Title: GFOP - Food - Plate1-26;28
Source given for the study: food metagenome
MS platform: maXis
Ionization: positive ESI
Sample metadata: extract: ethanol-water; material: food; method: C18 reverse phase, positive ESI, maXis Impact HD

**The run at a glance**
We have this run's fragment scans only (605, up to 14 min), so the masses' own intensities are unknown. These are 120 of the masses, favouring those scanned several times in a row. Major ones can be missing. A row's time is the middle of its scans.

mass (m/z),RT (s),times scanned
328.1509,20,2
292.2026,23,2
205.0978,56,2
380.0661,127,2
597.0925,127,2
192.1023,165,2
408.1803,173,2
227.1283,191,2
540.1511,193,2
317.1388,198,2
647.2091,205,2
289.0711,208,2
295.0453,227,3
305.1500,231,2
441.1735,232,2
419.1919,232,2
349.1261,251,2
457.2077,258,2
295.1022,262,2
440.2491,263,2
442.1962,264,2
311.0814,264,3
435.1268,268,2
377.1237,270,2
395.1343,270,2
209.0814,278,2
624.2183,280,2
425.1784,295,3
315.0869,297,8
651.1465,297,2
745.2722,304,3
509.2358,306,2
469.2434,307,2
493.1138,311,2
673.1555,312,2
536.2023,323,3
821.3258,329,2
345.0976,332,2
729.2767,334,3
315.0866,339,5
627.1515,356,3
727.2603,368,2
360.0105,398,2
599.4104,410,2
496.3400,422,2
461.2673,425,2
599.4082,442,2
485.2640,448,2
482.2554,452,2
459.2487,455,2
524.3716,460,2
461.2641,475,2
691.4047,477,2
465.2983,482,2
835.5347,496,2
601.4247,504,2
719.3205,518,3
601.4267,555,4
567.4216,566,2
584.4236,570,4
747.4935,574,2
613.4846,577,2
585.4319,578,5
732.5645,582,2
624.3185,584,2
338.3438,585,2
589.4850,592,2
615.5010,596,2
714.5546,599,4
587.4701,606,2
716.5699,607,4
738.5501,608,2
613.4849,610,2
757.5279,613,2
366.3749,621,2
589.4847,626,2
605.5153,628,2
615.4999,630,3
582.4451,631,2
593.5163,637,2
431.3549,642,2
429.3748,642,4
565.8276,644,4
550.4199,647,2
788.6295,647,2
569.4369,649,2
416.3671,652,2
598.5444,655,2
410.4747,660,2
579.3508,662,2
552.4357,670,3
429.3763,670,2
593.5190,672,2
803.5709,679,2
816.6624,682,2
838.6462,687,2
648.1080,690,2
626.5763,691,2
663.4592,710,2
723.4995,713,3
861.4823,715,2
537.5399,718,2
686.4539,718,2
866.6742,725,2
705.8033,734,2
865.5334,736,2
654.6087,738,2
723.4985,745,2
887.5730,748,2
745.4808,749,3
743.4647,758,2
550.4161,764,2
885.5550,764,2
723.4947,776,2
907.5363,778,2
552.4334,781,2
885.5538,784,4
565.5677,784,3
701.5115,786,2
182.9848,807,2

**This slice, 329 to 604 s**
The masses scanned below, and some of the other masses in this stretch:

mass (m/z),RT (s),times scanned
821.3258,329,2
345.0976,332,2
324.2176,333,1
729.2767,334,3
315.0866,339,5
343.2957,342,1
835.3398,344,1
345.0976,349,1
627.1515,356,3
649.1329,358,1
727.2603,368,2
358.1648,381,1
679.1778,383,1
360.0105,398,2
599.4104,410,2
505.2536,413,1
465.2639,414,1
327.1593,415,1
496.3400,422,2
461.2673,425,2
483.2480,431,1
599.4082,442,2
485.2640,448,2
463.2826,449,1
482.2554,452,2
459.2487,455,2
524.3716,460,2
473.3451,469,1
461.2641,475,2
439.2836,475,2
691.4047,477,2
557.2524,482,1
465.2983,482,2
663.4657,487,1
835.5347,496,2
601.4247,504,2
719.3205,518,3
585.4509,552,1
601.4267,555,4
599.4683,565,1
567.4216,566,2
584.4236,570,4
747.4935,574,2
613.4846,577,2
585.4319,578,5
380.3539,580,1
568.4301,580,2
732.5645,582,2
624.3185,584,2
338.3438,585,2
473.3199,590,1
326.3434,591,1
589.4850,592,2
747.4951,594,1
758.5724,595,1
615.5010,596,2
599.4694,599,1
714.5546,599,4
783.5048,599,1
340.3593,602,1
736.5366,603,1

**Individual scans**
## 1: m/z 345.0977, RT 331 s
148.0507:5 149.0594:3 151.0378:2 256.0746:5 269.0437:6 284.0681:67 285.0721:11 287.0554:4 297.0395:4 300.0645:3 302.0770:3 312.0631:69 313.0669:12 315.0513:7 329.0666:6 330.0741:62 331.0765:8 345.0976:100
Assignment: Ion C18H17O7+, likely [M+H]+ of C18H16O7; structure open. Likely class: Flavonoids.
Assigned peaks: 345.0976: precursor | 330.0741: C17H14O7+• | 329.0666: C17H13O7+ (loss of CH4) | 312.0631: C17H12O6+• | 297.0395: C16H9O6+ | 287.0554: C15H11O6+ (loss of C3H6O) | 284.0681: C16H12O5+• | 269.0437: C15H9O5+ (loss of C3H8O2) | 149.0594: C9H9O2+
Candidates for C18H16O7 [M+H]+, with the chance of each: 50% Cirsilineol, COc1cc(-c2cc(=O)c3c(O)c(OC)c(OC)cc3o2)ccc1O | 31% Eupatorin, COc1ccc(-c2cc(=O)c3c(O)c(OC)c(OC)cc3o2)cc1O | 19% other

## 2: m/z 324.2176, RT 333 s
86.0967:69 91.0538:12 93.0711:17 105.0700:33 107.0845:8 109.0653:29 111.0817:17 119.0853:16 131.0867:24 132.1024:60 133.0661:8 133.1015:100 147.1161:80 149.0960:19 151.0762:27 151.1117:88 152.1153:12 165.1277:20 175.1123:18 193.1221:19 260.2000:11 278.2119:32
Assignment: Likely JA-L-Ile, CCC=CCC1C(=O)CCC1CC(=O)NC(C(=O)O)C(C)CC or a close isomer (C18H29NO4, [M+H]+). Likely class: Carboxylic acids and derivatives.
Assigned peaks: 278.2119: C17H28NO2+ (loss of CH2O2) | 193.1221: C12H17O2+ | 175.1123: C12H15O+ | 165.1277: C11H17O+ | 151.1117: C10H15O+ | 151.0762: C9H11O2+ | 149.0960: C10H13O+ | 147.1161: C11H15+ | 133.1015: C10H13+ | 132.1024: C6H14NO2+ | 119.0853: C9H11+ | 109.0653: C7H9O+ | 105.0700: C8H9+ | 91.0538: C7H7+ | 86.0967: C5H12N+

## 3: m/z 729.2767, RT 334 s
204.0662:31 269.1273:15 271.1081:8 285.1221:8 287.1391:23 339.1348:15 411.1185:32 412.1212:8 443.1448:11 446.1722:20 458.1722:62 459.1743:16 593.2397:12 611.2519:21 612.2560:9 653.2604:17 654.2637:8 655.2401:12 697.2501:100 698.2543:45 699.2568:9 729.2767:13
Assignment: Likely Sao-PxB, C=CC1=C(C)C(=Cc2[nH]c(C3c4[nH]c(Cc5[nH]c(C=O)c(C)c5CCOC(=O)CC(=O)O)c(C)c4C(=O)C3C(=O)OC)c(CCC(=O)O)c2C)NC1=O (C38H40N4O11, [M+H]+).
Assigned peaks: 729.2767: precursor | 697.2501: C37H37N4O10+ (loss of CH4O) | 655.2401: C35H35N4O9+ (loss of C3H6O2) | 653.2604: C36H37N4O8+ (loss of C2H4O3) | 458.1722: C26H24N3O5+ | 446.1722: C25H24N3O5+ | 443.1448: C22H23N2O8+ | 411.1185: C21H19N2O7+ | 339.1348: C19H19N2O4+ | 287.1391: C16H19N2O3+ | 271.1081: C15H15N2O3+ | 204.0662: C11H10NO3+
Candidates for C38H40N4O11 [M+H]+, with the chance of each: 75% Sao-PxB, C=CC1=C(C)C(=Cc2[nH]c(C3c4[nH]c(Cc5[nH]c(C=O)c(C)c5CCOC(=O)CC(=O)O)c(C)c4C(=O)C3C(=O)OC)c(CCC(=O)O)c2C)NC1=O | 25% other

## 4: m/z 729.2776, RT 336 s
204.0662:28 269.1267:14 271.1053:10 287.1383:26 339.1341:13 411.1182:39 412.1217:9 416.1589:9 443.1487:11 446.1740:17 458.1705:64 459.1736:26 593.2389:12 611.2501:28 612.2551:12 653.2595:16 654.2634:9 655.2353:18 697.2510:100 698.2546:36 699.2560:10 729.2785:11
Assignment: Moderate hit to Sao-PxB, C=CC1=C(C)C(=Cc2[nH]c(C3c4[nH]c(Cc5[nH]c(C=O)c(C)c5CCOC(=O)CC(=O)O)c(C)c4C(=O)C3C(=O)OC)c(CCC(=O)O)c2C)NC1=O; C38H40N4O11 as [M+H]+. The formula is firmer than the structure.
Assigned peaks: 729.2785: precursor | 697.2510: C37H37N4O10+ (loss of CH4O) | 653.2595: C36H37N4O8+ (loss of C2H4O3) | 458.1705: C26H24N3O5+ | 443.1487: C27H23O6+ | 411.1182: C21H19N2O7+ | 339.1341: C19H19N2O4+ | 287.1383: C16H19N2O3+ | 269.1267: C13H19NO5+• | 204.0662: C11H10NO3+

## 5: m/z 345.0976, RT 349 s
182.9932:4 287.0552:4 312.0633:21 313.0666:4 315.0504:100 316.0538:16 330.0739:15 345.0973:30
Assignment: Neutral formula C18H16O7 ([M+H]+); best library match Nevadensin, SMILES COc1ccc(-c2cc(=O)c3c(O)c(OC)c(O)c(OC)c3o2)cc1.
Assigned peaks: 345.0973: precursor | 330.0739: C17H14O7+• | 315.0504: C16H11O7+ (loss of C2H6) | 312.0633: C17H12O6+• | 287.0552: C15H11O6+ (loss of C3H6O)

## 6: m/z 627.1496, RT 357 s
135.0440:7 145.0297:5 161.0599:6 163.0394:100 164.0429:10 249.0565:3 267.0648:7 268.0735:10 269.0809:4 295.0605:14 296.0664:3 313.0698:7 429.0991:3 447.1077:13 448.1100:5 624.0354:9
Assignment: Ion formula probably C34H27O12+.
Assigned peaks: 447.1077: C25H19O8+ | 295.0605: C17H11O5+ | 269.0809: C16H13O4+ | 268.0735: C16H12O4+• | 267.0648: C16H11O4+ | 163.0394: C9H7O3+ | 161.0599: C10H9O2+ | 135.0440: C8H7O2+

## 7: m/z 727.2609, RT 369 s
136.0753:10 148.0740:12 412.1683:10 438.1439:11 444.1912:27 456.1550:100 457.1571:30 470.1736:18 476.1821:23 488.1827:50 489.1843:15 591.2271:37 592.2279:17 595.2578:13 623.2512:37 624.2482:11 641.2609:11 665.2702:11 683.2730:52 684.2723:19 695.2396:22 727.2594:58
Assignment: Ion C38H39N4O11+, likely [M+H]+ of C38H38N4O11; structure open.
Assigned peaks: 727.2594: precursor | 683.2730: C37H39N4O9+ (loss of CO2) | 641.2609: C35H37N4O8+ (loss of C3H2O3) | 624.2482: C36H36N2O8+• | 595.2578: C36H37NO7+• | 591.2271: C36H33NO7+• | 488.1827: C27H26N3O6+ | 476.1821: C26H26N3O6+ | 456.1550: C26H22N3O5+ | 444.1912: C26H26N3O4+ | 438.1439: C26H20N3O4+ | 136.0753: C8H10NO+
Candidates for C38H38N4O11 [M+H]+, with the chance of each: 18% C#CC1=C(C)C(=CC2=NC(=C3c4[nH]c(Cc5[nH]c(C=O)c(C)c5CCOC(=O)CC(=O)O)c(C)c4C(=O)C3C(=O)OC)C(CCC(=O)O)C2C)NC1=O (in silico) | 82% other

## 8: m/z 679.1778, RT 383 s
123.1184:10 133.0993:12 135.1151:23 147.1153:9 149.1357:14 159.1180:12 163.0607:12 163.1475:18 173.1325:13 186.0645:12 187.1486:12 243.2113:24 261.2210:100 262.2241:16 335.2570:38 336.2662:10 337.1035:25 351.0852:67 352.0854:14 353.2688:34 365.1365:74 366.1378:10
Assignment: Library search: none. Formula: undetermined. By mass alone: 173.1325 C13H17+, 163.0607 C6H11O5+.

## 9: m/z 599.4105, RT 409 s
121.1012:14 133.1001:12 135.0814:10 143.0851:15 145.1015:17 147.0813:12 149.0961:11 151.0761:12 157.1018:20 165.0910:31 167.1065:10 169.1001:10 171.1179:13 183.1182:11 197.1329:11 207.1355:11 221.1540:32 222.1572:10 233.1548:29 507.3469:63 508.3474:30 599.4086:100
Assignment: Composition C40H55O4+; not identified further.
Assigned peaks: 599.4086: precursor | 507.3469: C33H47O4+ (loss of C7H8) | 221.1540: C14H21O2+ | 197.1329: C15H17+ | 171.1179: C13H15+ | 167.1065: C10H15O2+ | 165.0910: C10H13O2+ | 157.1018: C12H13+ | 151.0761: C9H11O2+ | 149.0961: C10H13O+ | 147.0813: C10H11O+ | 145.1015: C11H13+ | 143.0851: C11H11+ | 135.0814: C9H11O+ | 121.1012: C9H13+

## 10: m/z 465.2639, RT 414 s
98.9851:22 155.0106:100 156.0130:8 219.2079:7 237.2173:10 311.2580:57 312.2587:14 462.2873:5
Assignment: Tentatively the lipid LPG 16:1 (C22H43O9P, [M+H-H2O]+).
Assigned peaks: 311.2580: C19H35O3+ | 155.0106: C3H8O5P+ | 98.9851: H4O4P+

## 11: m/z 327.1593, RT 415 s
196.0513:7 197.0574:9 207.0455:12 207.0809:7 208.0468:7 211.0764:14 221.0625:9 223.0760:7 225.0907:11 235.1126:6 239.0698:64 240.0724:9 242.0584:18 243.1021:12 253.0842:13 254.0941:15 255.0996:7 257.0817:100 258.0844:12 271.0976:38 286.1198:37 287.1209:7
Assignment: Ion C20H23O4+, likely [M+H]+ of C20H22O4; structure open.
Assigned peaks: 286.1198: C17H18O4+• | 271.0976: C16H15O4+ (loss of C4H8) | 257.0817: C15H13O4+ (loss of C5H10) | 254.0941: C16H14O3+• | 243.1021: C15H15O3+ (loss of C5H8O) | 242.0584: C14H10O4+• | 239.0698: C15H11O3+ (loss of C5H12O) | 235.1126: C17H15O+ (loss of C3H8O3) | 225.0907: C15H13O2+ | 223.0760: C15H11O2+ | 211.0764: C14H11O2+ | 207.0809: C15H11O+

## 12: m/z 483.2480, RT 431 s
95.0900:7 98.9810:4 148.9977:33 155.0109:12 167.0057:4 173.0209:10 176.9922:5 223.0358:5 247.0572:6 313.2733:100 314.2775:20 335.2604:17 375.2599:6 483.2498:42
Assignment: Ion C23H41NaO7P+, likely [M+Na]+ of C23H41O7P; structure open.
Assigned peaks: 483.2498: precursor | 313.2733: C19H37O3+ | 176.9922: C3H7NaO5P+ | 148.9977: C2H7NaO4P+
Candidates for C23H41O7P [M+Na]+, with the chance of each: 49% CCC=CCC=CCC=CCCCCCCCC(=O)OCC(O)COP(=O)(O)OCC | 51% other

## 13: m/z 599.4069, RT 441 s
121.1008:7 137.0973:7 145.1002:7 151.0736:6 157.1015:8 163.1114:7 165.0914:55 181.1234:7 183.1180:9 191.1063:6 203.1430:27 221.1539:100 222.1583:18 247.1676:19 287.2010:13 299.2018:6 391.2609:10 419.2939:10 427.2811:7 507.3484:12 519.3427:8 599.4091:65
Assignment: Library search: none. Formula: undetermined. By mass alone: 165.0914 C10H13O2+, 163.1114 C11H15O+, 157.1015 C12H13+, 121.1008 C9H13+.

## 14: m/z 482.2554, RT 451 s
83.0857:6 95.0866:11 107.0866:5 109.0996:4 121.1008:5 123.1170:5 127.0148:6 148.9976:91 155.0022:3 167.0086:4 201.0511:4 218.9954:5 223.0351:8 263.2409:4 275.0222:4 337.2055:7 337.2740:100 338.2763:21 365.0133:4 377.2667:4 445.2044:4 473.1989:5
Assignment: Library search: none. Formula: undetermined. By mass alone: 123.1170 C9H15+, 83.0857 C6H11+.

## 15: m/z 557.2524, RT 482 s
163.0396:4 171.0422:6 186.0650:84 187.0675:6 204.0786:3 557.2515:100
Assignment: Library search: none. Ranked ion formulas (unconfirmed): C27H42O10P+ 0.11.

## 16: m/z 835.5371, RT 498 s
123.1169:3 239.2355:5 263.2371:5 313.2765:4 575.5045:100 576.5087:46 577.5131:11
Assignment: Tentatively the lipid PI 34:2 (C43H79O13P, [M+H]+).
Assigned peaks: 575.5045: C37H67O4+ | 263.2371: C18H31O+

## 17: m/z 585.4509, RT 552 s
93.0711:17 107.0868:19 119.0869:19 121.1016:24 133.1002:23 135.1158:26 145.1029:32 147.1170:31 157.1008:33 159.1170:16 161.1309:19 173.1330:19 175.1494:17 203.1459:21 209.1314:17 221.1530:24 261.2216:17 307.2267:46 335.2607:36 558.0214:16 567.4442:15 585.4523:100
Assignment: Ion formula probably C37H61O5+.
Assigned peaks: 585.4523: precursor | 307.2267: C19H31O3+ | 261.2216: C18H29O+ | 221.1530: C14H21O2+ | 173.1330: C13H17+ | 159.1170: C12H15+ | 157.1008: C12H13+ | 147.1170: C11H15+ | 121.1016: C9H13+

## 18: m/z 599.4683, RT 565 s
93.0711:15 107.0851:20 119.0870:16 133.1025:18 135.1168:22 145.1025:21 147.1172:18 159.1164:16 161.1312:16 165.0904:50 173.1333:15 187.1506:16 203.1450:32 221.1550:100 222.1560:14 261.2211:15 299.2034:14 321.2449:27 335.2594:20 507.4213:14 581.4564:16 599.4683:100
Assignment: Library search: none. Formula: undetermined. Mass differences fit H2O to 581.4564. By mass alone: 147.1172 C11H15+, 135.1168 C10H15+, 107.0851 C8H11+.

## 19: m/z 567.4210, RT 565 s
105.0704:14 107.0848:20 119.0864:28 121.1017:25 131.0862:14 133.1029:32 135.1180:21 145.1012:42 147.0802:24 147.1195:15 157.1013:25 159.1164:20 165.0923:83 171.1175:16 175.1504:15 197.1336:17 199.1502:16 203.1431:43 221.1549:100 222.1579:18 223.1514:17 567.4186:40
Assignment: Composition C40H55O2+; not identified further. A better scan would help confirm this.

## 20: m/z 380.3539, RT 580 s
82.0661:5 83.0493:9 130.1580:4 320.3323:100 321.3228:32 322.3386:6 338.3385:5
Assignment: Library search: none. Formula: undetermined. Mass differences fit C2H4O2 to 320.3323. By mass alone: 83.0493 C5H7O+.

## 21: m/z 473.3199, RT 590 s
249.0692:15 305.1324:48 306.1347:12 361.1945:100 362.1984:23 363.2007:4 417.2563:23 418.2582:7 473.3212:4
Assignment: Ion C29H46O3P+, likely [M+H]+ of C29H45O3P; structure open.

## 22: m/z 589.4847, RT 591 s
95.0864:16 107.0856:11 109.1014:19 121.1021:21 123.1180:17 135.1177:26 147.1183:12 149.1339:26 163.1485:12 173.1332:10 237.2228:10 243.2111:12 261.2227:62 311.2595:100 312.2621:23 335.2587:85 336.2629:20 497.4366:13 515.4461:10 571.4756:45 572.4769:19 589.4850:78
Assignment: Composition C37H65O5+; not identified further.

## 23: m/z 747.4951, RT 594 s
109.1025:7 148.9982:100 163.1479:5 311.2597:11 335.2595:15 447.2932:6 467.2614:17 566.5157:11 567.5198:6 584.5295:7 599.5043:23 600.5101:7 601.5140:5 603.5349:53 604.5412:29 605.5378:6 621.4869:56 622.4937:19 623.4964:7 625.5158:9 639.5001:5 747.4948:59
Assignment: Ion C41H73NaO8P+, likely [M+Na]+ of C41H73O8P; structure open.
Assigned peaks: 747.4948: precursor | 639.5001: C41H67O5+ | 625.5158: C39H70NaO4+ | 603.5349: C39H71O4+ | 599.5043: C39H67O4+ | 335.2595: C21H35O3+ | 163.1479: C12H19+ | 148.9982: C2H7NaO4P+

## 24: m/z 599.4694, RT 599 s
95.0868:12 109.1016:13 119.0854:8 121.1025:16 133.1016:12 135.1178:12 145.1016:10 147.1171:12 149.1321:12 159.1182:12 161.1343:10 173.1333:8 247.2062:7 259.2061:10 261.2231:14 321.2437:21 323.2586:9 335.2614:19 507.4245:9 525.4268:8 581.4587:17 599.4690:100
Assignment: Ion formula probably C38H63O5+.
Assigned peaks: 599.4690: precursor | 581.4587: C38H61O4+ (loss of H2O) | 323.2586: C20H35O3+ | 321.2437: C20H33O3+ | 259.2061: C18H27O+ | 247.2062: C17H27O+ | 173.1333: C13H17+ | 149.1321: C11H17+ | 147.1171: C11H15+ | 145.1016: C11H13+ | 135.1178: C10H15+ | 133.1016: C10H13+ | 119.0854: C9H11+ | 109.1016: C8H13+

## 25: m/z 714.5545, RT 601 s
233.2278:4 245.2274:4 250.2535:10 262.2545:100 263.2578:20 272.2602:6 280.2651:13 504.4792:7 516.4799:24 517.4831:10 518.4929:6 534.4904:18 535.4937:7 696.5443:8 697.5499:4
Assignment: Composition C40H76NO9+; not identified further.

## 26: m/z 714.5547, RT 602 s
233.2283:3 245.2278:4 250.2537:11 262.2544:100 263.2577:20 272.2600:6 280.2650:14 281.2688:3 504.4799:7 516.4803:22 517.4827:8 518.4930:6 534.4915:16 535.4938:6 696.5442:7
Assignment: Composition C40H76NO9+; not identified further.

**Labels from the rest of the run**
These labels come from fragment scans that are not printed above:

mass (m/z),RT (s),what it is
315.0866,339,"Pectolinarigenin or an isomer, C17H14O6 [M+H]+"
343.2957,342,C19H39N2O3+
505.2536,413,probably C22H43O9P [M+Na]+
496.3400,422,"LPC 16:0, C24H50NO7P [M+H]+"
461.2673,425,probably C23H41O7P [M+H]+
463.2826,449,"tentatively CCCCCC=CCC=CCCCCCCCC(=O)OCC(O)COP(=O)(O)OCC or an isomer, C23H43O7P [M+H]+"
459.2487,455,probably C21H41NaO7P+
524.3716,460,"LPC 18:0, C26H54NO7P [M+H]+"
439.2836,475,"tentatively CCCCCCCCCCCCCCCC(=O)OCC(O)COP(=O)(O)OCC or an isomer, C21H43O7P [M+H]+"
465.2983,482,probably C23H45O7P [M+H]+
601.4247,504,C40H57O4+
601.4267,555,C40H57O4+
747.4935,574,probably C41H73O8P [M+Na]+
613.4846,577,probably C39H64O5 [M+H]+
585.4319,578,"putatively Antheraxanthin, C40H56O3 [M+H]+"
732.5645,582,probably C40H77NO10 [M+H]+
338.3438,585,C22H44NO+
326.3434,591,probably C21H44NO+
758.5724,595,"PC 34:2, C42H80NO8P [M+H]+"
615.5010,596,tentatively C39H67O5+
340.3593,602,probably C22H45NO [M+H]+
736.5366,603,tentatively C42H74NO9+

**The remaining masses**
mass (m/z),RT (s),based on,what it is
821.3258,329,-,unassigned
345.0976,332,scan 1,probably C18H16O7 [M+H]+
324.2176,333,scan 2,"likely JA-L-Ile or an isomer, C18H29NO4 [M+H]+"
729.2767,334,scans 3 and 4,"likely Sao-PxB, C38H40N4O11 [M+H]+"
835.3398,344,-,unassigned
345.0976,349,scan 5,"putatively Nevadensin, C18H16O7 [M+H]+"
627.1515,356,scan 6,tentatively C34H27O12+
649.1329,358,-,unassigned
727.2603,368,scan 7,probably C38H38N4O11 [M+H]+
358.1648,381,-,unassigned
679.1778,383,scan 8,unassigned
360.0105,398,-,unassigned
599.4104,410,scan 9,C40H55O4+
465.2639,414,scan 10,"tentatively LPG 16:1, C22H43O9P [M+H-H2O]+"
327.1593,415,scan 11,probably C20H22O4 [M+H]+
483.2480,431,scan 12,probably C23H41O7P [M+Na]+
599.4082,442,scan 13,unassigned
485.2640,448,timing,probably [M+Na]+ of the molecule that gives 463.2826 (tentatively CCCCCC=CCC=CCCCCCCCC(=O)OCC(O)COP(=O)(O)OCC or an isomer)
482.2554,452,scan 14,unassigned
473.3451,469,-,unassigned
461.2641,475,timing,probably [M+Na]+ of the molecule that gives 439.2836 (tentatively CCCCCCCCCCCCCCCC(=O)OCC(O)COP(=O)(O)OCC or an isomer)
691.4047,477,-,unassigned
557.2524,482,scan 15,unassigned
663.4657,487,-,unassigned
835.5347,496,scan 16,"tentatively PI 34:2, C43H79O13P [M+H]+"
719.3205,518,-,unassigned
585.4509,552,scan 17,tentatively C37H61O5+
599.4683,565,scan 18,unassigned
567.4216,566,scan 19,probably C40H55O2+
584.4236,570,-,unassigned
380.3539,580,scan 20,unassigned
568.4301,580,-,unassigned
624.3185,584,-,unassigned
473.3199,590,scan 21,probably C29H45O3P [M+H]+
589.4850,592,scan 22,probably C37H65O5+
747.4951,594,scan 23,probably C41H73O8P [M+Na]+
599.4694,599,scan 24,tentatively C38H63O5+
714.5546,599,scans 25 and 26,probably C40H76NO9+
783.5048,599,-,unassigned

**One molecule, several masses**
- At 449 s, 2 masses probably come from one molecule, tentatively CCCCCC=CCC=CCCCCCCCC(=O)OCC(O)COP(=O)(O)OCC or an isomer (C23H43O7P): 463.2826 [M+H]+ and 485.2640 [M+Na]+.
- At 475 s, 2 masses probably come from one molecule, tentatively CCCCCCCCCCCCCCCC(=O)OCC(O)COP(=O)(O)OCC or an isomer (C21H43O7P): 439.2836 [M+H]+ and 461.2641 [M+Na]+.